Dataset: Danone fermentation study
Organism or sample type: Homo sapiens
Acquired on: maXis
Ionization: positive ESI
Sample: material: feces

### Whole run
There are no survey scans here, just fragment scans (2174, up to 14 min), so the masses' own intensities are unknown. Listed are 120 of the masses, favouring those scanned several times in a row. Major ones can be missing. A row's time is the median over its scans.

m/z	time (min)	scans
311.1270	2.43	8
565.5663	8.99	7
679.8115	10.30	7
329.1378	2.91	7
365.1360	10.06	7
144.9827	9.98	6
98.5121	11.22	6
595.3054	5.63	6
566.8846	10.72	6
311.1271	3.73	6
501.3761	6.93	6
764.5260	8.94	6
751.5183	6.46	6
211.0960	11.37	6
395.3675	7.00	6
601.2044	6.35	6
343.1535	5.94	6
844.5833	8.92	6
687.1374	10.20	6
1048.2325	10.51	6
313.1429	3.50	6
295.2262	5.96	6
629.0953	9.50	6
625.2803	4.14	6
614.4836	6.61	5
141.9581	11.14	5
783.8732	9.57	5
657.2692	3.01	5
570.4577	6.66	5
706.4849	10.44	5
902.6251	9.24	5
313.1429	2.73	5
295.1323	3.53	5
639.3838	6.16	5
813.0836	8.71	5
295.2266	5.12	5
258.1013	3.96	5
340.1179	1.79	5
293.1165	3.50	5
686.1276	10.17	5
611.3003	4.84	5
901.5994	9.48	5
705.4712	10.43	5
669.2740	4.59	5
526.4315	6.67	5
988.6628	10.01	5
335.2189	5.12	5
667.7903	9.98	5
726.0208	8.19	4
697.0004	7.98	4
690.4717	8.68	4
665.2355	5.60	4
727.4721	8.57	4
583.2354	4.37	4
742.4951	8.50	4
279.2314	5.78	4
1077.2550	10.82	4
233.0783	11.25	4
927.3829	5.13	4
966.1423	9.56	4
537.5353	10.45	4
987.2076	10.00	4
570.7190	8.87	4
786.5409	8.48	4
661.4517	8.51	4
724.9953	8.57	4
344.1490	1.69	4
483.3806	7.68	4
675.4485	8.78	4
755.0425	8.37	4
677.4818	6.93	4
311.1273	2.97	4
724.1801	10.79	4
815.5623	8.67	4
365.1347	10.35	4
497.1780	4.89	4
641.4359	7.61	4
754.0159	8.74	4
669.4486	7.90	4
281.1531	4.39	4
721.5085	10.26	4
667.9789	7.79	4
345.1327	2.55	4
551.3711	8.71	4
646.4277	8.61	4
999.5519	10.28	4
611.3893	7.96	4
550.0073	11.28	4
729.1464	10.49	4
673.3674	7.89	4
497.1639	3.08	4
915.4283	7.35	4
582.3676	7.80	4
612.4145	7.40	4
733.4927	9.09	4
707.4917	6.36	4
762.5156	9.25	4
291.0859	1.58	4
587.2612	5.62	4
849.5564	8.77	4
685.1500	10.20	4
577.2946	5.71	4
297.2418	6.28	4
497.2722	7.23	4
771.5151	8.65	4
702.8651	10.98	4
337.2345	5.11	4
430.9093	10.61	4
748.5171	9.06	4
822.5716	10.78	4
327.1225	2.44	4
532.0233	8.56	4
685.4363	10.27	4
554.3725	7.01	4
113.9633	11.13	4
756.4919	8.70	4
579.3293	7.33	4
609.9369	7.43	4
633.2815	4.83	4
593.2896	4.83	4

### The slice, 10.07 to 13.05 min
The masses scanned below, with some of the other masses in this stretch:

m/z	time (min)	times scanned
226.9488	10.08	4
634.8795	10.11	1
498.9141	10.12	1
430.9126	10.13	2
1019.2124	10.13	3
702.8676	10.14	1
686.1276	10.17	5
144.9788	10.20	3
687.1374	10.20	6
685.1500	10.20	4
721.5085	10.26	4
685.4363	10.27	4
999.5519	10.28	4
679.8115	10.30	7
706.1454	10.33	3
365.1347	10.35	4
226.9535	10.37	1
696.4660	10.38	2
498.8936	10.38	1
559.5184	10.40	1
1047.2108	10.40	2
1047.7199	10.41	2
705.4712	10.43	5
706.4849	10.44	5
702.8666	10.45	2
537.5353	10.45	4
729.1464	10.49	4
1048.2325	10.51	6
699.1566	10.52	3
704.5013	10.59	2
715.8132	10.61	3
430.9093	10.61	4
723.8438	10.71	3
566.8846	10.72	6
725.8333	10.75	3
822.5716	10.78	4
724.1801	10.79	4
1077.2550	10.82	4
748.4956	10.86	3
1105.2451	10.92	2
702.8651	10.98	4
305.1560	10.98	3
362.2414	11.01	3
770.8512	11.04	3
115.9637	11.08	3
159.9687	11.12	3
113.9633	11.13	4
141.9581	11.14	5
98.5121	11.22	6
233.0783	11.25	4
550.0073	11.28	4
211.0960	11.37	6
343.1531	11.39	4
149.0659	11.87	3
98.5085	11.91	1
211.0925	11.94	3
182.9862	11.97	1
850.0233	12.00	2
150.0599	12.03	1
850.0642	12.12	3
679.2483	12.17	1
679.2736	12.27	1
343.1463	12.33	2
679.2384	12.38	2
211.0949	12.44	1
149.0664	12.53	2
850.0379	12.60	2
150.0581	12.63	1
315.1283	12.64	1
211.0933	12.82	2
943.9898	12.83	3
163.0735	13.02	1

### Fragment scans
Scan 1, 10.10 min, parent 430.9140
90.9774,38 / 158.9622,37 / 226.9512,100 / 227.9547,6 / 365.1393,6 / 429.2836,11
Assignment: Likely salt cluster ion.

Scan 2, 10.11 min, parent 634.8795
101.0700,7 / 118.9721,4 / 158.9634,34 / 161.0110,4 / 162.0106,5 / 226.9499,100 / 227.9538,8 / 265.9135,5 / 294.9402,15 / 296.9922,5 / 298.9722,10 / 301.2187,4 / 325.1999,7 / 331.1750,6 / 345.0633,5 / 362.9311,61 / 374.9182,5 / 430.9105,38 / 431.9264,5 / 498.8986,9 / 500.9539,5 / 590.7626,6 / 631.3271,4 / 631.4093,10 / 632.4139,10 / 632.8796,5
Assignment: Likely salt cluster ion.

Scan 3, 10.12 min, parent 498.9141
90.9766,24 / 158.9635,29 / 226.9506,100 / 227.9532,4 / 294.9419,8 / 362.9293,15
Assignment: Likely inorganic or metal-containing ion.

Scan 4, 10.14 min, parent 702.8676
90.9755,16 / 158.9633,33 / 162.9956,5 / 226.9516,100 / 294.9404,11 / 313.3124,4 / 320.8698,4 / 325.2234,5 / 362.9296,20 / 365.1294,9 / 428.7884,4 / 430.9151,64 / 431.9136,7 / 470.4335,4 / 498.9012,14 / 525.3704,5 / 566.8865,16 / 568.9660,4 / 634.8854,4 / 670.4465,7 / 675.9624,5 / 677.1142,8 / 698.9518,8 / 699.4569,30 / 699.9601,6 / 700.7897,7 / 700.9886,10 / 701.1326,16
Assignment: Likely salt cluster ion. A better scan would help confirm this.

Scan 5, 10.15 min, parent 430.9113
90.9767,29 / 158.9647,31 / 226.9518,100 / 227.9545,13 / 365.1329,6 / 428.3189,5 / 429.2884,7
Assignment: Likely salt cluster ion.

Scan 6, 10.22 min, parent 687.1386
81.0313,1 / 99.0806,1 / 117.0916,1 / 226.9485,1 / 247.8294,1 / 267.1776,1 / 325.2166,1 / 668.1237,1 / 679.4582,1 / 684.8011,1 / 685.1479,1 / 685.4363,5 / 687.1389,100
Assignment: Fragments with one fitting formula: 117.0916 C6H13O2+, 99.0806 C6H11O+.

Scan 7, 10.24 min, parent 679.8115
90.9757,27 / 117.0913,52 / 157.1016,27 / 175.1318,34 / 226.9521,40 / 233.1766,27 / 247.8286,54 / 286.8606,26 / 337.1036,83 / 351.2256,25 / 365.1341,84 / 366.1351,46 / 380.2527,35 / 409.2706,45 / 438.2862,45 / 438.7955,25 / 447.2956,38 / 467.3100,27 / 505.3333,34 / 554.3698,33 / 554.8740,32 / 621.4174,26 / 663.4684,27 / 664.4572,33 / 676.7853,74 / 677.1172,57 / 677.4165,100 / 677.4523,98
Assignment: Fragments with one fitting formula: 157.1016 C12H13+, 117.0913 C6H13O2+.

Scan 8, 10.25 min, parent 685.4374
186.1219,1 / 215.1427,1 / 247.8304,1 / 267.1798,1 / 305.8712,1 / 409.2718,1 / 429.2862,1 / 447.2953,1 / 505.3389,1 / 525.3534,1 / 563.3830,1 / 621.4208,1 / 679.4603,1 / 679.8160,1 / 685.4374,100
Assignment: Best ion formula, uncertain: C42H63NaO4P+. Another ion of the same compound would help confirm this.

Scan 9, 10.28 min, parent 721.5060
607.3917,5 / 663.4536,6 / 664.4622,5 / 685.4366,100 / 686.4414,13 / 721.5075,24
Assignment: Best ion formula, uncertain: C44H70N2O4P+. Another ion of the same compound would help confirm this. Much of the strong signal is not assigned to this ion.

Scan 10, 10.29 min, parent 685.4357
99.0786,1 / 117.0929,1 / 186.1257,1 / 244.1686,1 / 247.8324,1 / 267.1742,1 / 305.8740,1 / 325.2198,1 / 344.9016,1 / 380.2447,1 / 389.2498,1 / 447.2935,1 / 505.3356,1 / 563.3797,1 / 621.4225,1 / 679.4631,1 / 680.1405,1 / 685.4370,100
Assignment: Best ion formula, uncertain: C42H63NaO4P+. Another ion of the same compound would help confirm this.

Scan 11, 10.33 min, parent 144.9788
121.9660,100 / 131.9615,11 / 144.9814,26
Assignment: Likely inorganic or metal-containing ion. A better scan would help confirm this.

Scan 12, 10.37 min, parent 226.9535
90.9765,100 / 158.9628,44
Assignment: Likely salt cluster ion.

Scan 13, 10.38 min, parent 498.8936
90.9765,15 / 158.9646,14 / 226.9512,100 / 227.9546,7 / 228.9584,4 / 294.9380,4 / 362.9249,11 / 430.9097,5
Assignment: Likely inorganic or metal-containing ion.

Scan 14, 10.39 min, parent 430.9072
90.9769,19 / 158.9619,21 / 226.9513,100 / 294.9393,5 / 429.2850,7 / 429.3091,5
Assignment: Likely inorganic or metal-containing ion.

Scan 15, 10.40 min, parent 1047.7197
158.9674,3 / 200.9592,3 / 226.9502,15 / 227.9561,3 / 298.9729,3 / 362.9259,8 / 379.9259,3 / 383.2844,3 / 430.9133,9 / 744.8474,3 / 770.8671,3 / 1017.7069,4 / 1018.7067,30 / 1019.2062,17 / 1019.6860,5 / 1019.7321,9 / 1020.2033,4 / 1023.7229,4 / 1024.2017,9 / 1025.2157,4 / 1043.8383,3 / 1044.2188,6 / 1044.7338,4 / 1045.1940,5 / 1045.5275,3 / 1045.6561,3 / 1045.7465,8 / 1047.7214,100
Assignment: Mass differences fit C2H4 to 1019.6860, CH2O to 1017.7069.

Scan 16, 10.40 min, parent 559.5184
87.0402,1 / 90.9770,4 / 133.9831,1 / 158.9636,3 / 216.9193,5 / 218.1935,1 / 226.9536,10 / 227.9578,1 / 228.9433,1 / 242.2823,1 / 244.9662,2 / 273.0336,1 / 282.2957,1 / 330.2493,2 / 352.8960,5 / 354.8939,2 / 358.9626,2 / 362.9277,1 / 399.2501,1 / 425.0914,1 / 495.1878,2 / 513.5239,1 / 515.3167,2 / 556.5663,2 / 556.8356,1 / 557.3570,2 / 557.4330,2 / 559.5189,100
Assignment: Ion formula C34H68N2NaO2+; adduct and structure open. Another ion of the same compound would help confirm this.

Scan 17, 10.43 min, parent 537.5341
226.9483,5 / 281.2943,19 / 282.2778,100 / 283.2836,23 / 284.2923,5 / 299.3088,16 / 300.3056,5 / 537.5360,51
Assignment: [M+H]+ of C34H68N2O2; a weak lead is N-[2-(hexadecanoylamino)ethyl]hexadecanamide, CCCCCCCCCCCCCCCC(=O)NCCNC(=O)CCCCCCCCCCCCCCC or something close to it. A better scan would help confirm this.
Assigned peaks:
537.5360 C34H69N2O2+ (precursor)
282.2778 C18H36NO+
281.2943 C18H37N2+

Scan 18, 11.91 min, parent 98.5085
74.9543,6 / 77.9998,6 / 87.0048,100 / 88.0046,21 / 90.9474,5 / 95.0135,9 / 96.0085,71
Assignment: Not annotated.

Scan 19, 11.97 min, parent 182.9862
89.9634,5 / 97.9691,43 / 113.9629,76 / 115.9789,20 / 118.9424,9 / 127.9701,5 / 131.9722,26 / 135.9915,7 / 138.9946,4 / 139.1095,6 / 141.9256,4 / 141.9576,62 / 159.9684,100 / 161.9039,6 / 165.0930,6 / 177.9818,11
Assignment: Likely inorganic or metal-containing ion.

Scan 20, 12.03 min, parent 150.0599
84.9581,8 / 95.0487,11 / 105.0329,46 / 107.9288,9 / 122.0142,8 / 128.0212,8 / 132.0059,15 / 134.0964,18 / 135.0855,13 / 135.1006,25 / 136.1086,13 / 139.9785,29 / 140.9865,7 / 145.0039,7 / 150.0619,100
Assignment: Unassigned.

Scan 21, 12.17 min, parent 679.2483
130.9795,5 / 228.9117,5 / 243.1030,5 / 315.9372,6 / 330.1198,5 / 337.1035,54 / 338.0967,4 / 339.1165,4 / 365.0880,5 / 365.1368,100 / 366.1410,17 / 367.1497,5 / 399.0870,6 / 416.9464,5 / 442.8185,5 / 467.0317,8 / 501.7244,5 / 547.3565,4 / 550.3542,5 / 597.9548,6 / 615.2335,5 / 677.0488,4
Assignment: Best ion formula, uncertain: C35H35N8O5S+. A better scan would help confirm this.
Possible structures for C35H34N8O5S [M+H]+ (probability):
[C-]#[N+]C(=Cc1cc2c(s1)-c1ccc(N(C)CCOC(=O)NCc3ccc(COc4nc(N)nc5nc[nH]c45)cc3)cc1C2(C)C)C(=O)OC (24%)
COC(=O)C(C#N)=Cc1cc2c(s1)-c1ccc(N(C)CCOC(=O)NCc3ccc(COc4nc(N)nc5nc[nH]c45)cc3)cc1C2(C)C (13%)
not listed (63%)
Assigned peaks:
615.2335 C35H31N6O5+ (loss of H4N2S)
330.1198 C15H16N5O4+
243.1030 C8H15N6OS+
130.9795 C4H3O3S+

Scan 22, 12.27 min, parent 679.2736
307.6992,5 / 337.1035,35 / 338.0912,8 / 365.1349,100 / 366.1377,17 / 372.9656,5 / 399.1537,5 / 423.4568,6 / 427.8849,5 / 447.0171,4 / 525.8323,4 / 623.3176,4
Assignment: Best ion formula, uncertain: C35H44NaO12+. A better scan would help confirm this.
Assigned peaks:
365.1349 C20H22NaO5+
337.1035 C18H18NaO5+

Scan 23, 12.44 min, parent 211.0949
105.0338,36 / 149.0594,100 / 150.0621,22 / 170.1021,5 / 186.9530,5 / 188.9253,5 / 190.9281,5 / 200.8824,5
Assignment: Best ion formula, uncertain: C9H16NaO4+. A better scan would help confirm this.

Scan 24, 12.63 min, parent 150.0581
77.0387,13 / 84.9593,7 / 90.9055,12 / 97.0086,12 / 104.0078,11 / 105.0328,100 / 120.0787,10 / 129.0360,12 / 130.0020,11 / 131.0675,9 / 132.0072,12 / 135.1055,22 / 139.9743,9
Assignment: Best ion formula, uncertain: C5H12NO2S+.

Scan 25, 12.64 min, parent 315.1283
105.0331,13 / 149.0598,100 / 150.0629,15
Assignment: Candidate ion formulas, none certain: C11H23O10+ 0.40.

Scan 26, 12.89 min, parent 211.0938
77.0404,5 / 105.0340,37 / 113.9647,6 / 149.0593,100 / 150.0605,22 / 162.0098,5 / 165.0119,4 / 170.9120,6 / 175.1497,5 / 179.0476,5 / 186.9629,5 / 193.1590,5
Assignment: Best ion formula, uncertain: C9H16NaO4+. This spectrum alone may not be enough to confirm it.

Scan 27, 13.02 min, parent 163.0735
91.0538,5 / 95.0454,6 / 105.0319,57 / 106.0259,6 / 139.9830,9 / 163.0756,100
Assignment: Fragments with one fitting formula: 91.0538 C7H7+.

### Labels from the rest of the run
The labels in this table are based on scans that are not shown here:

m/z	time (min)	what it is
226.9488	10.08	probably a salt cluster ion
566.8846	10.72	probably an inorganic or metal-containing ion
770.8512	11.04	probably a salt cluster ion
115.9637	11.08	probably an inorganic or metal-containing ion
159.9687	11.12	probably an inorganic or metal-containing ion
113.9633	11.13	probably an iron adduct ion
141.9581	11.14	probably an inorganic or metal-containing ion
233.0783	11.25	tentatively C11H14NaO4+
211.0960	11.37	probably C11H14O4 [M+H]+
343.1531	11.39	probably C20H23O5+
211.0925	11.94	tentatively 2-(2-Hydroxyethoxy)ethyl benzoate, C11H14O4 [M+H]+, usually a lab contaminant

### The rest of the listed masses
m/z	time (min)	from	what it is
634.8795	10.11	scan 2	probably a salt cluster ion
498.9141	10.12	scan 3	probably an inorganic or metal-containing ion
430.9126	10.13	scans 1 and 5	probably a salt cluster ion
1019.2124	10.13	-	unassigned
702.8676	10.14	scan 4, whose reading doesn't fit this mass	unassigned
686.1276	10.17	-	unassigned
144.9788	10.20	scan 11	probably an inorganic or metal-containing ion
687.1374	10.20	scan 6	unassigned
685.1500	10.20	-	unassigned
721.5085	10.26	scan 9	tentatively C44H70N2O4P+ (the spectrum may be mixed)
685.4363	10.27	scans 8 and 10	tentatively C42H63NaO4P+
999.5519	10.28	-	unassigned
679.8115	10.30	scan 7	unassigned
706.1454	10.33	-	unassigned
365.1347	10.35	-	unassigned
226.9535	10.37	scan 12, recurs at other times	probably a salt cluster ion (perhaps background, or a peak's tail)
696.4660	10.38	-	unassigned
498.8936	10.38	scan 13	probably an inorganic or metal-containing ion
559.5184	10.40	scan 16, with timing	probably [M+Na]+ of the molecule that gives 537.5353 (tentatively N-[2-(hexadecanoylamino)ethyl]hexadecanamide or an isomer), usually a lab contaminant
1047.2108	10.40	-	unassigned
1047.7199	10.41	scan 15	unassigned
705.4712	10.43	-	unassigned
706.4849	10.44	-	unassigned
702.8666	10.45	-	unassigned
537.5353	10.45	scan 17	tentatively N-[2-(hexadecanoylamino)ethyl]hexadecanamide or an isomer, C34H68N2O2 [M+H]+, usually a lab contaminant
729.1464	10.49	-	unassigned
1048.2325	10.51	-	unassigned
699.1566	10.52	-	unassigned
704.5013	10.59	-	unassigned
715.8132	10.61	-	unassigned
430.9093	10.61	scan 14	probably an inorganic or metal-containing ion
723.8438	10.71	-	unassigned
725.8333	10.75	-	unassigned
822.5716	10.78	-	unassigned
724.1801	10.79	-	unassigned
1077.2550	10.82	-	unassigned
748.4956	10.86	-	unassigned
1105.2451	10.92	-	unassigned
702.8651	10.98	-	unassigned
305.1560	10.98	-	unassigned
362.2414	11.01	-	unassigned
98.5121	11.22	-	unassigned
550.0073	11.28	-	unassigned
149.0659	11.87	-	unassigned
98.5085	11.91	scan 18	unassigned
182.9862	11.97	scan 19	probably an inorganic or metal-containing ion
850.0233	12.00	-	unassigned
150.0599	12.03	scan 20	unassigned
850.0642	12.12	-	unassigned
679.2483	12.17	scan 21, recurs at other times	tentatively C35H35N8O5S+ (perhaps background, or a peak's tail)
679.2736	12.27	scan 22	tentatively C35H44NaO12+
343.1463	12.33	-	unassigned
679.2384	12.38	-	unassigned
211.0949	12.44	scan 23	tentatively C9H16NaO4+
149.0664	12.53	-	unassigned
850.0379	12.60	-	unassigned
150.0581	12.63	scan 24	tentatively C5H12NO2S+
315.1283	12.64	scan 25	unassigned
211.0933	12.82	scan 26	tentatively C9H16NaO4+
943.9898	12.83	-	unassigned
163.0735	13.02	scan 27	unassigned

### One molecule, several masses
- At 10.45 min, 2 masses probably come from one molecule, tentatively N-[2-(hexadecanoylamino)ethyl]hexadecanamide or an isomer (C34H68N2O2), usually a lab contaminant: 537.5353 [M+H]+ and 559.5184 [M+Na]+.